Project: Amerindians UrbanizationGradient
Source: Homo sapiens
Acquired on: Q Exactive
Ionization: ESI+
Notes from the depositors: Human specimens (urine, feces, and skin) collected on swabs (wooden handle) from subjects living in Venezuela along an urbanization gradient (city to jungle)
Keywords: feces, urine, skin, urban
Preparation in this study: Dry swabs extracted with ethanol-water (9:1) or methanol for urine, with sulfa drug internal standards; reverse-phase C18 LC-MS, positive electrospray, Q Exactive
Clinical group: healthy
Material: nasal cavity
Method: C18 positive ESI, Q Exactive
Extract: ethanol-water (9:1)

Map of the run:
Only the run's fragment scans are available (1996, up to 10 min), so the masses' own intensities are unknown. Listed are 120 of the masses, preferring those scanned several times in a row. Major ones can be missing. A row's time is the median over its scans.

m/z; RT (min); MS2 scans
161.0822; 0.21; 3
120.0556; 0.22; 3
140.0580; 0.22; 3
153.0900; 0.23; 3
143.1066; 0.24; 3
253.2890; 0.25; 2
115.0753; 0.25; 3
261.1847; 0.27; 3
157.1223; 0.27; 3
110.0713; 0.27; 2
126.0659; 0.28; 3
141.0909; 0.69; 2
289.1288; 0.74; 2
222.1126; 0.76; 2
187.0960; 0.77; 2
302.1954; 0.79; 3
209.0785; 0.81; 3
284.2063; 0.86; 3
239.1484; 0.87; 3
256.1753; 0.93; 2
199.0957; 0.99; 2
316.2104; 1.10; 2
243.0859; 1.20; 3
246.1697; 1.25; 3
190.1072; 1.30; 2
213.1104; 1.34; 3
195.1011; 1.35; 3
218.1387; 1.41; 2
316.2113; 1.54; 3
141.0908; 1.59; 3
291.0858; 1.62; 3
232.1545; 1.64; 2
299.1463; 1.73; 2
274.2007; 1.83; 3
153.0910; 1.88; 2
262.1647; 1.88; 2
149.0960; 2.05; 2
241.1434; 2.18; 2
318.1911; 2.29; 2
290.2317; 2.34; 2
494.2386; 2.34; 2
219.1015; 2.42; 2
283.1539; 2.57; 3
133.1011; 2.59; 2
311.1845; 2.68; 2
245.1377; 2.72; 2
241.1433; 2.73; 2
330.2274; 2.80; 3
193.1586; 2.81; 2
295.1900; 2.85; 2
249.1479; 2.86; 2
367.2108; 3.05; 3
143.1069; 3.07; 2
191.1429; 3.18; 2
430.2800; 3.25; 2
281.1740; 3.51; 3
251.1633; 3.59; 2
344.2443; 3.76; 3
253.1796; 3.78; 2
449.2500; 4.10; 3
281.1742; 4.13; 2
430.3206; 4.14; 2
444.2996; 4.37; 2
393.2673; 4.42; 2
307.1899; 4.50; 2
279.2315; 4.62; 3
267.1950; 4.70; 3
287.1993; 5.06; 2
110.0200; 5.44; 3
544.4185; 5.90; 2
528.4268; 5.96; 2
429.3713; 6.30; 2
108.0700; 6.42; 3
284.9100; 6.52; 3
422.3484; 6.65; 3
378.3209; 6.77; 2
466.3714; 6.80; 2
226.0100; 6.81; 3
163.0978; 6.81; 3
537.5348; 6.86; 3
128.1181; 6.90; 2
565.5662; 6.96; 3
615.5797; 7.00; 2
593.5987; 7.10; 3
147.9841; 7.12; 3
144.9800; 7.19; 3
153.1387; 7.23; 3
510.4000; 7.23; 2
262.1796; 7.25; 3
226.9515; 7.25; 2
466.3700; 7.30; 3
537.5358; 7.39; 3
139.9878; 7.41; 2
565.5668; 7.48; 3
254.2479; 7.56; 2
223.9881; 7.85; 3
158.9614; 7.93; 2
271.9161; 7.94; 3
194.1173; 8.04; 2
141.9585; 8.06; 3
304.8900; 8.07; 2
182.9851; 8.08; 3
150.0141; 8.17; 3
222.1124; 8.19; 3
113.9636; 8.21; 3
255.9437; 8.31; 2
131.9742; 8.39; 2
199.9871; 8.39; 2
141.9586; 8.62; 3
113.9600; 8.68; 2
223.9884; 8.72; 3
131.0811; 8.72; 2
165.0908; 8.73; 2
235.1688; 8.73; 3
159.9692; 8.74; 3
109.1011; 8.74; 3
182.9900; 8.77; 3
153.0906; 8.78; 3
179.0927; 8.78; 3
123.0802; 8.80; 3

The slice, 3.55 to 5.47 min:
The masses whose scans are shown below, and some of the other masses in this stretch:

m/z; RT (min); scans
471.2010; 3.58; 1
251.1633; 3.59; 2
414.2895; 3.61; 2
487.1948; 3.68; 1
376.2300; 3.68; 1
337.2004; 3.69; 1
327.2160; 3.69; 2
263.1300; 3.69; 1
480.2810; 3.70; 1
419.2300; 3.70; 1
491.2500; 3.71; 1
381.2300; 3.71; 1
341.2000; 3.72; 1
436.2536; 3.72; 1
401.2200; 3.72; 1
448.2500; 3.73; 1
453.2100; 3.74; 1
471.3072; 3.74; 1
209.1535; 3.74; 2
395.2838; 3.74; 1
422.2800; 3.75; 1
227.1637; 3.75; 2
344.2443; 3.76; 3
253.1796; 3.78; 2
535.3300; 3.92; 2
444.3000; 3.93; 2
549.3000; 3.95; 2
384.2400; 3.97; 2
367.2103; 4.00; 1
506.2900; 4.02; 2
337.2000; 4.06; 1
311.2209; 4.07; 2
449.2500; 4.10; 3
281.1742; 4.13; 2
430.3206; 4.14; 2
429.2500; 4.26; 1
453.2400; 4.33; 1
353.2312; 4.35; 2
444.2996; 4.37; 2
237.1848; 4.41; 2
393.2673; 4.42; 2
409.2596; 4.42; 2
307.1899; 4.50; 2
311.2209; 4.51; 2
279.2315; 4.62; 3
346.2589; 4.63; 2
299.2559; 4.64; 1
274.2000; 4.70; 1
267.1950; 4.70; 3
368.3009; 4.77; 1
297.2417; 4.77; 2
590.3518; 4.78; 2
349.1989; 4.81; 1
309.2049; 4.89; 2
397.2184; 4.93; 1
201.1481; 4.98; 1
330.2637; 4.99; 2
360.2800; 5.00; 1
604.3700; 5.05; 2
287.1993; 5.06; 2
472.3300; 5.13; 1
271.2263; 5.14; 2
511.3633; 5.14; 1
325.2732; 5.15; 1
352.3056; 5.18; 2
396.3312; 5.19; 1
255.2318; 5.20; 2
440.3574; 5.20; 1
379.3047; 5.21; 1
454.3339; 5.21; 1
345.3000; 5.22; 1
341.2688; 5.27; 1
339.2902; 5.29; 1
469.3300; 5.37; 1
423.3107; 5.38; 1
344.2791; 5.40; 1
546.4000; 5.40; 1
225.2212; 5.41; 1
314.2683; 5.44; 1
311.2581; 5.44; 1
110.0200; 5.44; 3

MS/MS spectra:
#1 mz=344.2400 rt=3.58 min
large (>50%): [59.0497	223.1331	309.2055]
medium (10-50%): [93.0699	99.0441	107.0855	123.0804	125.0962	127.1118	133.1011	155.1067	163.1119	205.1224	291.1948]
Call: Fragments with one fitting formula: 107.0855 C8H11+, 93.0699 C7H9+, 59.0497 C3H7O+.

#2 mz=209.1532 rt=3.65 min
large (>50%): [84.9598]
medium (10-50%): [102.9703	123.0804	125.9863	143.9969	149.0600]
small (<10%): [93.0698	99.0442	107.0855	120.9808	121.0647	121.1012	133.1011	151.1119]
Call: Composition C13H21O2+; not identified further. A better scan would help confirm this. Some main peaks are unassigned, so the spectrum may be mixed.

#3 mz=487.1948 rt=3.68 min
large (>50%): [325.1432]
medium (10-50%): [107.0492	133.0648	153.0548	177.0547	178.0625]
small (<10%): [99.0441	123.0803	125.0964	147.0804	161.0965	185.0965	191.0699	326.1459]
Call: Precursor loses C6H10O5 to 325.1432. Ranked ion formulas (unconfirmed): C26H31O9+ 0.33; C21H31N2O11+ 0.09.

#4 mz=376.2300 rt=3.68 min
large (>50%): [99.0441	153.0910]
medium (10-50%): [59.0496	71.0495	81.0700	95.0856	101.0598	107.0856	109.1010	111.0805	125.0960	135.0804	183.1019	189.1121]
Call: Likely formula C18H30O7 ([M+NH4]+, ion C18H34NO7+). A better scan would help confirm this.
Annotated peaks:
  m/z 189.1121 C9H17O4+ (loss of C9H17NO3)
  m/z 183.1019 C10H15O3+ (loss of C8H19NO4)
  m/z 153.0910 C9H13O2+
  m/z 111.0805 C7H11O+
  m/z 109.1010 C8H13+
  m/z 107.0856 C8H11+
  m/z 101.0598 C5H9O2+
  m/z 99.0441 C5H7O2+
  m/z 95.0856 C7H11+
  m/z 81.0700 C6H9+
  m/z 71.0495 C4H7O+
  m/z 59.0496 C3H7O+

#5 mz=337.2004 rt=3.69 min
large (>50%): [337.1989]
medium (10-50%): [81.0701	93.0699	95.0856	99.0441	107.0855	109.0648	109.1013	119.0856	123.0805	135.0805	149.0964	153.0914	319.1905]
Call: Tentative composition C19H29O5+. A better scan would help confirm this.
Annotated peaks:
  m/z 337.1989 C19H29O5+ precursor
  m/z 319.1905 C19H27O4+ (loss of H2O)
  m/z 153.0914 C9H13O2+ (loss of C10H16O3)
  m/z 149.0964 C10H13O+ (loss of C9H16O4)
  m/z 119.0856 C9H11+
  m/z 109.1013 C8H13+
  m/z 109.0648 C7H9O+
  m/z 107.0855 C8H11+
  m/z 99.0441 C5H7O2+
  m/z 95.0856 C7H11+
  m/z 93.0699 C7H9+
  m/z 81.0701 C6H9+

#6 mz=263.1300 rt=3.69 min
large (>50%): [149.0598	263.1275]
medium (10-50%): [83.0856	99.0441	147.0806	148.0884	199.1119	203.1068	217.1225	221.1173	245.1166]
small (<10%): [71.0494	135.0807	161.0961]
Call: Likely formula C15H18O4 ([M+H]+, ion C15H19O4+).
Annotated peaks:
  m/z 263.1275 C15H19O4+ precursor
  m/z 245.1166 C15H17O3+ (loss of H2O)
  m/z 221.1173 C13H17O3+ (loss of C2H2O)
  m/z 217.1225 C14H17O2+ (loss of CH2O2)
  m/z 203.1068 C13H15O2+ (loss of C2H4O2)
  m/z 199.1119 C14H15O+ (loss of CH2O2 + H2O)
  m/z 161.0961 C11H13O+ (loss of C4H6O3)
  m/z 149.0598 C9H9O2+ (loss of C6H10O2)
  m/z 148.0884 C10H12O+•
  m/z 147.0806 C10H11O+ (loss of C5H8O3)
  m/z 99.0441 C5H7O2+ (loss of C10H12O2)
  m/z 83.0856 C6H11+ (loss of C9H8O4)
  m/z 71.0494 C4H7O+ (loss of C11H12O3)

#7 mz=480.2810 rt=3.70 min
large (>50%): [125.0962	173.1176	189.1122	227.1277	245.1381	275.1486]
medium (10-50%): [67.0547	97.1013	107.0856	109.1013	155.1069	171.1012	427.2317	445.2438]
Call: Tentative composition C22H42NO10+.
Annotated peaks:
  m/z 445.2438 C22H37O9+ (loss of H2O + NH3)
  m/z 427.2317 C22H35O8+ (loss of 2 H2O + NH3)
  m/z 275.1486 C13H23O6+
  m/z 245.1381 C12H21O5+
  m/z 227.1277 C12H19O4+
  m/z 189.1122 C9H17O4+
  m/z 173.1176 C9H17O3+
  m/z 171.1012 C9H15O3+
  m/z 155.1069 C9H15O2+
  m/z 109.1013 C8H13+
  m/z 107.0856 C8H11+
  m/z 97.1013 C7H13+
  m/z 67.0547 C5H7+

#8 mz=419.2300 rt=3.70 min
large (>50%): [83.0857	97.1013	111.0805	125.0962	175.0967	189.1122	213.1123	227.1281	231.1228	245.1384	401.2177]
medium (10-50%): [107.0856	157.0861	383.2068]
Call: Tentative composition C20H35O9+.
Annotated peaks:
  m/z 401.2177 C20H33O8+ (loss of H2O)
  m/z 383.2068 C20H31O7+ (loss of 2 H2O)
  m/z 245.1384 C12H21O5+ (loss of C8H14O4)
  m/z 231.1228 C11H19O5+ (loss of C9H16O4)
  m/z 227.1281 C12H19O4+ (loss of C8H16O5)
  m/z 213.1123 C11H17O4+
  m/z 189.1122 C9H17O4+
  m/z 175.0967 C8H15O4+
  m/z 157.0861 C8H13O3+
  m/z 111.0805 C7H11O+
  m/z 107.0856 C8H11+
  m/z 97.1013 C7H13+
  m/z 83.0857 C6H11+

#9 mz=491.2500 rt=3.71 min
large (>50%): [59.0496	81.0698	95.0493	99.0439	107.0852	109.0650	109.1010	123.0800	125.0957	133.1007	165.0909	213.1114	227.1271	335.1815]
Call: Fragments with one fitting formula: 109.1010 C8H13+, 107.0852 C8H11+, 81.0698 C6H9+, 59.0496 C3H7O+. Ranked ion formulas (unconfirmed): C23H39O11+ 0.36.

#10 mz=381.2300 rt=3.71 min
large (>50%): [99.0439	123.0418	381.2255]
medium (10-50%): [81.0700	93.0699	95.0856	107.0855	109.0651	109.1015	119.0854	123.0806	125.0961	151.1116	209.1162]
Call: Tentative composition C21H33O6+.
Annotated peaks:
  m/z 381.2255 C21H33O6+ precursor
  m/z 209.1162 C12H17O3+ (loss of C9H16O3)
  m/z 151.1116 C10H15O+
  m/z 119.0854 C9H11+
  m/z 109.1015 C8H13+
  m/z 109.0651 C7H9O+
  m/z 107.0855 C8H11+
  m/z 99.0439 C5H7O2+
  m/z 95.0856 C7H11+
  m/z 93.0699 C7H9+
  m/z 81.0700 C6H9+

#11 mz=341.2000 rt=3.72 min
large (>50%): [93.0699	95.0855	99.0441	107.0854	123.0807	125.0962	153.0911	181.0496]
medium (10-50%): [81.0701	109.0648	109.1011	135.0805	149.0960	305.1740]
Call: Fragments with one fitting formula: 109.1011 C8H13+, 107.0854 C8H11+, 95.0855 C7H11+, 93.0699 C7H9+, 81.0701 C6H9+.

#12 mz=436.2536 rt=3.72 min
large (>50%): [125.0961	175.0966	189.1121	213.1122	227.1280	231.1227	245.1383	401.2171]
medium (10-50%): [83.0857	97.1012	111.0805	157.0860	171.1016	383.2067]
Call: Tentative composition C20H38NO9+.
Annotated peaks:
  m/z 401.2171 C20H33O8+ (loss of H2O + NH3)
  m/z 383.2067 C20H31O7+ (loss of 2 H2O + NH3)
  m/z 245.1383 C12H21O5+ (loss of C8H17NO4)
  m/z 231.1227 C11H19O5+
  m/z 227.1280 C12H19O4+
  m/z 213.1122 C11H17O4+
  m/z 189.1121 C9H17O4+
  m/z 175.0966 C8H15O4+
  m/z 171.1016 C9H15O3+
  m/z 157.0860 C8H13O3+
  m/z 111.0805 C7H11O+
  m/z 97.1012 C7H13+
  m/z 83.0857 C6H11+

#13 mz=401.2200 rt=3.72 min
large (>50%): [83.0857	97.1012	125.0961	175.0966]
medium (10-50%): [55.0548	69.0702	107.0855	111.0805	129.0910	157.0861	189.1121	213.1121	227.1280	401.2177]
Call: Fragments with one fitting formula: 107.0855 C8H11+, 97.1012 C7H13+, 83.0857 C6H11+, 69.0702 C5H9+, 55.0548 C4H7+. Ranked ion formulas (unconfirmed): C21H29N4O4+ 0.12.

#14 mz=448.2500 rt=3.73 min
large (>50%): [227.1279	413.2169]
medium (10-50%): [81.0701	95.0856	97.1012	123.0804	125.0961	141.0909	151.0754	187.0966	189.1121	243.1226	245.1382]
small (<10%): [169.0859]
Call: Tentative composition C21H38NO9+.
Annotated peaks:
  m/z 413.2169 C21H33O8+ (loss of H2O + NH3)
  m/z 245.1382 C12H21O5+
  m/z 243.1226 C12H19O5+
  m/z 227.1279 C12H19O4+
  m/z 189.1121 C9H17O4+
  m/z 187.0966 C9H15O4+
  m/z 169.0859 C9H13O3+
  m/z 151.0754 C9H11O2+
  m/z 141.0909 C8H13O2+
  m/z 97.1012 C7H13+
  m/z 95.0856 C7H11+
  m/z 81.0701 C6H9+

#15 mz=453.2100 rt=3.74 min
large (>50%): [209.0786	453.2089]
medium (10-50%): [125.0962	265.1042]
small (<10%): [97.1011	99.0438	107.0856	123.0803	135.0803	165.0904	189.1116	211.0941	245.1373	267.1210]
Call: Likely formula C21H34O9 ([M+Na]+, ion C21H34NaO9+).
Annotated peaks:
  m/z 453.2089 C21H34NaO9+ precursor
  m/z 267.1210 C12H20NaO5+ (loss of C9H14O4)
  m/z 265.1042 C12H18NaO5+ (loss of C9H16O4)
  m/z 211.0941 C9H16NaO4+
  m/z 209.0786 C9H14NaO4+
  m/z 189.1116 C9H17O4+
  m/z 165.0904 C10H13O2+
  m/z 107.0856 C8H11+
  m/z 99.0438 C5H7O2+
  m/z 97.1011 C7H13+

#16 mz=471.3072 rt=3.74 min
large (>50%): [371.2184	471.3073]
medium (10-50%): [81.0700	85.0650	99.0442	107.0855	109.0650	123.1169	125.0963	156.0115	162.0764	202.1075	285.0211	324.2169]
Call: Tentative composition C24H43N2O7+. A better scan would help confirm this.
Annotated peaks:
  m/z 471.3073 C24H43N2O7+ precursor
  m/z 371.2184 C18H31N2O6+ (loss of C6H12O)
  m/z 324.2169 C18H30NO4+ (loss of C6H13NO3)
  m/z 202.1075 C9H16NO4+
  m/z 162.0764 C6H12NO4+
  m/z 123.1169 C9H15+
  m/z 109.0650 C7H9O+
  m/z 107.0855 C8H11+
  m/z 99.0442 C5H7O2+
  m/z 85.0650 C5H9O+
  m/z 81.0700 C6H9+

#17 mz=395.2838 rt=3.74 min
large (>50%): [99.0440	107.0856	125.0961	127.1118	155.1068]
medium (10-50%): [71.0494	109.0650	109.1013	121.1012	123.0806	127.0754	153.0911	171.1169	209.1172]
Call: Fragments with one fitting formula: 171.1169 C13H15+, 109.1013 C8H13+, 107.0856 C8H11+, 71.0494 C4H7O+.

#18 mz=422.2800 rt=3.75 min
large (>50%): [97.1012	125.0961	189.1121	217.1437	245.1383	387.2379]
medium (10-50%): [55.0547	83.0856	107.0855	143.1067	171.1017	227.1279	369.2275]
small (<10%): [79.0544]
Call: Fragments with one fitting formula: 107.0855 C8H11+, 97.1012 C7H13+, 83.0856 C6H11+, 79.0544 C6H7+, 55.0547 C4H7+.

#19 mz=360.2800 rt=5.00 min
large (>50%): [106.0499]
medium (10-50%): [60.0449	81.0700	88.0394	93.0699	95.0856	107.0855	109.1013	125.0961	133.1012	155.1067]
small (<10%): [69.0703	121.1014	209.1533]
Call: Fragments with one fitting formula: 109.1013 C8H13+, 107.0855 C8H11+, 106.0499 C3H8NO3+, 95.0856 C7H11+, 93.0699 C7H9+, 88.0394 C3H6NO2+, 81.0700 C6H9+, 69.0703 C5H9+, 60.0449 C2H6NO+.

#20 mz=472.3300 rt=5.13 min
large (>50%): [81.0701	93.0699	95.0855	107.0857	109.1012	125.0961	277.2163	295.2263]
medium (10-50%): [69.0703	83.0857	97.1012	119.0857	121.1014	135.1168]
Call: Fragments with one fitting formula: 135.1168 C10H15+, 119.0857 C9H11+, 109.1012 C8H13+, 107.0857 C8H11+, 97.1012 C7H13+, 95.0855 C7H11+, 93.0699 C7H9+, 83.0857 C6H11+, 81.0701 C6H9+, 69.0703 C5H9+.

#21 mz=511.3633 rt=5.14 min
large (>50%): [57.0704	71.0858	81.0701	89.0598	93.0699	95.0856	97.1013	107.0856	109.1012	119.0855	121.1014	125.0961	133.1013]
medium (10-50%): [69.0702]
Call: Tentative composition C29H51O7+. Another ion of the same compound would help confirm this.
Annotated peaks:
  m/z 119.0855 C9H11+
  m/z 109.1012 C8H13+
  m/z 107.0856 C8H11+
  m/z 97.1013 C7H13+
  m/z 95.0856 C7H11+
  m/z 93.0699 C7H9+
  m/z 81.0701 C6H9+
  m/z 71.0858 C5H11+
  m/z 69.0702 C5H9+
  m/z 57.0704 C4H9+

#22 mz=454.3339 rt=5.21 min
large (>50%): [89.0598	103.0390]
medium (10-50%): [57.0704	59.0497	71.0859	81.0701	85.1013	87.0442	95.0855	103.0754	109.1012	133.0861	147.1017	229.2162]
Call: Likely formula C22H44O8 ([M+NH4]+, ion C22H48NO8+). Likely class: Carboxylic acids and derivatives.
Candidates for C22H44O8 [M+NH4]+, with the chance of each:
  0.24 CCCCCCCCCCOCCOCCOCCOCCOCCOCC(=O)O
  0.76 none of these
Annotated peaks:
  m/z 229.2162 C14H29O2+
  m/z 147.1017 C7H15O3+
  m/z 109.1012 C8H13+
  m/z 103.0754 C5H11O2+
  m/z 103.0390 C4H7O3+
  m/z 95.0855 C7H11+
  m/z 89.0598 C4H9O2+
  m/z 87.0442 C4H7O2+
  m/z 85.1013 C6H13+
  m/z 81.0701 C6H9+
  m/z 71.0859 C5H11+
  m/z 59.0497 C3H7O+
  m/z 57.0704 C4H9+

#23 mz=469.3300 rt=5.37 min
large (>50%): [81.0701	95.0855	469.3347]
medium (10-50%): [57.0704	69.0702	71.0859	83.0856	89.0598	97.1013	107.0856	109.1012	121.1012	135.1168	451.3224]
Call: Formula only (level 4): ion C30H45O4+; adduct uncertain.
Annotated peaks:
  m/z 469.3347 C30H45O4+ precursor
  m/z 451.3224 C30H43O3+ (loss of H2O)
  m/z 135.1168 C10H15+
  m/z 109.1012 C8H13+
  m/z 107.0856 C8H11+
  m/z 97.1013 C7H13+
  m/z 95.0855 C7H11+
  m/z 83.0856 C6H11+
  m/z 81.0701 C6H9+
  m/z 71.0859 C5H11+
  m/z 69.0702 C5H9+
  m/z 57.0704 C4H9+

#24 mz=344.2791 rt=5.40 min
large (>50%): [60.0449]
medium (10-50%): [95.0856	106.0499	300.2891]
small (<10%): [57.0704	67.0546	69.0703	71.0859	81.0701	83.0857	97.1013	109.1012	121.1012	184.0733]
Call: Composition C19H38NO4+; not identified further. Likely class: Carboxylic acids and derivatives.
Annotated peaks:
  m/z 300.2891 C18H38NO2+ (loss of CO2)
  m/z 109.1012 C8H13+
  m/z 106.0499 C3H8NO3+
  m/z 97.1013 C7H13+
  m/z 95.0856 C7H11+
  m/z 83.0857 C6H11+
  m/z 81.0701 C6H9+
  m/z 71.0859 C5H11+
  m/z 69.0703 C5H9+
  m/z 67.0546 C5H7+
  m/z 60.0449 C2H6NO+
  m/z 57.0704 C4H9+

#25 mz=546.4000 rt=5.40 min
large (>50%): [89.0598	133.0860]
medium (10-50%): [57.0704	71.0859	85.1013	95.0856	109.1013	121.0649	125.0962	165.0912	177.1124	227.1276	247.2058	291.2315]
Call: Likely formula C29H52O8 ([M+NH4]+, ion C29H56NO8+).
Candidates for C29H52O8 [M+NH4]+, with the chance of each:
  0.43 CCCCCCCCCc1ccc(OCCOCCOCCOCCOCCOCCOCCO)cc1
  0.57 none of these
Annotated peaks:
  m/z 291.2315 C19H31O2+
  m/z 247.2058 C17H27O+
  m/z 227.1276 C12H19O4+
  m/z 165.0912 C10H13O2+
  m/z 121.0649 C8H9O+
  m/z 109.1013 C8H13+
  m/z 95.0856 C7H11+
  m/z 85.1013 C6H13+
  m/z 71.0859 C5H11+
  m/z 57.0704 C4H9+

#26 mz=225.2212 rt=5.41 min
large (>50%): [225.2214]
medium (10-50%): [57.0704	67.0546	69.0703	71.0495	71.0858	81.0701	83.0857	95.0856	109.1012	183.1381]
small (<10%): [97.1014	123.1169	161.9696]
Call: Composition C15H29O+; not identified further.
Candidates, with the chance of each:
  0.08 pentadec-2-en-4-one, CC=CC(=O)CCCCCCCCCCC as [M+H]+
  0.04 2-hydroxypentadecan-4-one, CCCCCCCCCCCC(=O)CC(C)O as [M+H-H2O]+
  0.03 1-hydroxypentadecan-4-one, CCCCCCCCCCCC(=O)CCCO as [M+H-H2O]+
  0.03 pentadec-3-en-2-one, CCCCCCCCCCCC=CC(C)=O as [M+H]+
  0.82 none of these
Annotated peaks:
  m/z 225.2214 C15H29O+ precursor
  m/z 123.1169 C9H15+ (loss of C6H14O)
  m/z 109.1012 C8H13+ (loss of C7H16O)
  m/z 97.1014 C7H13+ (loss of C8H16O)
  m/z 95.0856 C7H11+ (loss of C8H18O)
  m/z 83.0857 C6H11+ (loss of C9H18O)
  m/z 81.0701 C6H9+ (loss of C9H20O)
  m/z 71.0858 C5H11+ (loss of C10H18O)
  m/z 71.0495 C4H7O+ (loss of C11H22)
  m/z 69.0703 C5H9+ (loss of C10H20O)
  m/z 67.0546 C5H7+ (loss of C10H22O)
  m/z 57.0704 C4H9+ (loss of C11H20O)

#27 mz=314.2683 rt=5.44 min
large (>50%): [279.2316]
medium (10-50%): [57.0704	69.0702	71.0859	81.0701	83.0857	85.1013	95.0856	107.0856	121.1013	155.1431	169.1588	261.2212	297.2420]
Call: Composition C18H36NO3+; not identified further.
Annotated peaks:
  m/z 297.2420 C18H33O3+ (loss of NH3)
  m/z 279.2316 C18H31O2+ (loss of H2O + NH3)
  m/z 261.2212 C18H29O+ (loss of 2 H2O + NH3)
  m/z 169.1588 C11H21O+ (loss of C7H15NO2)
  m/z 155.1431 C10H19O+ (loss of C8H17NO2)
  m/z 107.0856 C8H11+
  m/z 95.0856 C7H11+
  m/z 85.1013 C6H13+
  m/z 83.0857 C6H11+
  m/z 81.0701 C6H9+
  m/z 71.0859 C5H11+
  m/z 69.0702 C5H9+
  m/z 57.0704 C4H9+

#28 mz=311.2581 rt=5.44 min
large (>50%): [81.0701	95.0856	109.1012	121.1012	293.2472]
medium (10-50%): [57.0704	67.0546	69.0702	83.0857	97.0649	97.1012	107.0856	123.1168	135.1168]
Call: Composition C19H35O3+; not identified further.
Annotated peaks:
  m/z 293.2472 C19H33O2+ (loss of H2O)
  m/z 135.1168 C10H15+ (loss of C9H20O3)
  m/z 123.1168 C9H15+ (loss of C10H20O3)
  m/z 109.1012 C8H13+
  m/z 107.0856 C8H11+
  m/z 97.1012 C7H13+
  m/z 97.0649 C6H9O+
  m/z 95.0856 C7H11+
  m/z 83.0857 C6H11+
  m/z 81.0701 C6H9+
  m/z 69.0702 C5H9+
  m/z 67.0546 C5H7+
  m/z 57.0704 C4H9+

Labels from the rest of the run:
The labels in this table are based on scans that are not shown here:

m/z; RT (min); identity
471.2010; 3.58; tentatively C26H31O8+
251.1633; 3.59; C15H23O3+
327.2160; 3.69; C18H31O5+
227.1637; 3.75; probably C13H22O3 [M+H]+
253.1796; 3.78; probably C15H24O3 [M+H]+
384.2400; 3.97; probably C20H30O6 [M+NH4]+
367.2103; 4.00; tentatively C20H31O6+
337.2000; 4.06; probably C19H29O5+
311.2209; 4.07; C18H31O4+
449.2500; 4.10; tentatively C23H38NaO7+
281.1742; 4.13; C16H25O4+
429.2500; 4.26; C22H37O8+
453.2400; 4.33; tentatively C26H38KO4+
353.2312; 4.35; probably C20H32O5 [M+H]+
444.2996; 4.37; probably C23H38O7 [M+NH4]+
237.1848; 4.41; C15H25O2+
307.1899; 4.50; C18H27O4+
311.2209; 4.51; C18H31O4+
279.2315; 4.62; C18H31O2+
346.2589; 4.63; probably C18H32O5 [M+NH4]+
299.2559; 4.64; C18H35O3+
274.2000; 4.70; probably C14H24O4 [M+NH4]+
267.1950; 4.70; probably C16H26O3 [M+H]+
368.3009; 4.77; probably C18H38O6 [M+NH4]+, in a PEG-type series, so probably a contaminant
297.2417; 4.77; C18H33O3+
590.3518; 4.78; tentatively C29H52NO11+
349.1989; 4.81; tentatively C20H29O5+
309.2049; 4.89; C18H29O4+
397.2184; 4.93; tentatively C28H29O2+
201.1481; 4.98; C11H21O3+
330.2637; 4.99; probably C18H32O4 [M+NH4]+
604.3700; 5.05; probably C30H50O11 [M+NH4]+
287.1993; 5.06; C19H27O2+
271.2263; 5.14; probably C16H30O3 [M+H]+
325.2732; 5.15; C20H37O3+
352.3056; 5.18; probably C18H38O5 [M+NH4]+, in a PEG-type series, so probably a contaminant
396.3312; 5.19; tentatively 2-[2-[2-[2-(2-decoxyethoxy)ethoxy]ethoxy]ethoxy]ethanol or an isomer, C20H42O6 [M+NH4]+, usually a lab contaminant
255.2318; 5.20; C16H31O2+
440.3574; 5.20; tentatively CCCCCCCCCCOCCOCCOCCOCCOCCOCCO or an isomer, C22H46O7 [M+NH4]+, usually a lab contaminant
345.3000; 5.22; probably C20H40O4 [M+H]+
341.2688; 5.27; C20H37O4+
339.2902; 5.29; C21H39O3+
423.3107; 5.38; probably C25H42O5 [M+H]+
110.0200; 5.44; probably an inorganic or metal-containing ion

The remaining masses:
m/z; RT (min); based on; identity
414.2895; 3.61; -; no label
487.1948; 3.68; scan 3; no label
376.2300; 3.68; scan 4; probably C18H30O7 [M+NH4]+
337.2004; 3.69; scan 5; tentatively C19H29O5+
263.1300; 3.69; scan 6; probably C15H18O4 [M+H]+
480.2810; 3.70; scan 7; tentatively C22H42NO10+
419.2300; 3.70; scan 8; tentatively C20H35O9+
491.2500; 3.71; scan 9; no label
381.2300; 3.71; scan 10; tentatively C21H33O6+
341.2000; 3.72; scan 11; no label
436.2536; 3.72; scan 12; tentatively C20H38NO9+
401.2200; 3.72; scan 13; no label
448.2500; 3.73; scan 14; tentatively C21H38NO9+
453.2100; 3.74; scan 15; probably C21H34O9 [M+Na]+
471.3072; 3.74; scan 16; tentatively C24H43N2O7+
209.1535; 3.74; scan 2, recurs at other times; probably C13H21O2+ (the spectrum may be mixed) (perhaps background, or a peak's tail)
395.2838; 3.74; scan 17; no label
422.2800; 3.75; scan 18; no label
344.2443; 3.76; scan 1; no label
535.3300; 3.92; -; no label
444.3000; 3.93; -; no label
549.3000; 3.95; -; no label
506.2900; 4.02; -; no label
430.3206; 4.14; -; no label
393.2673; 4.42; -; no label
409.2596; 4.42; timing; probably [M+H-H2O]+ of the molecule that gives 444.2996 (C23H38O7)
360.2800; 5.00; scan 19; no label
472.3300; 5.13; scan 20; no label
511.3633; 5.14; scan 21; tentatively C29H51O7+
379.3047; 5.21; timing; probably [M+H]+ of the molecule that gives 396.3312 (C20H42O6), usually a lab contaminant
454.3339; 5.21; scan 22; probably C22H44O8 [M+NH4]+
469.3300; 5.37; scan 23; C30H45O4+
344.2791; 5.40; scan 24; C19H38NO4+
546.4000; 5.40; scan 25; probably C29H52O8 [M+NH4]+
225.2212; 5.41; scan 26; C15H29O+
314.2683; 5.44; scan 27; C18H36NO3+
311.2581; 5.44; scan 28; C19H35O3+

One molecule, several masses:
- At 4.37 min, 2 masses probably come from one molecule, C23H38O7: 444.2996 [M+NH4]+ and 409.2596 [M+H-H2O]+.
- At 5.19 min, 2 masses probably come from one molecule, tentatively 2-[2-[2-[2-(2-decoxyethoxy)ethoxy]ethoxy]ethoxy]ethanol or an isomer (C20H42O6), usually a lab contaminant: 396.3312 [M+NH4]+ and 379.3047 [M+H]+.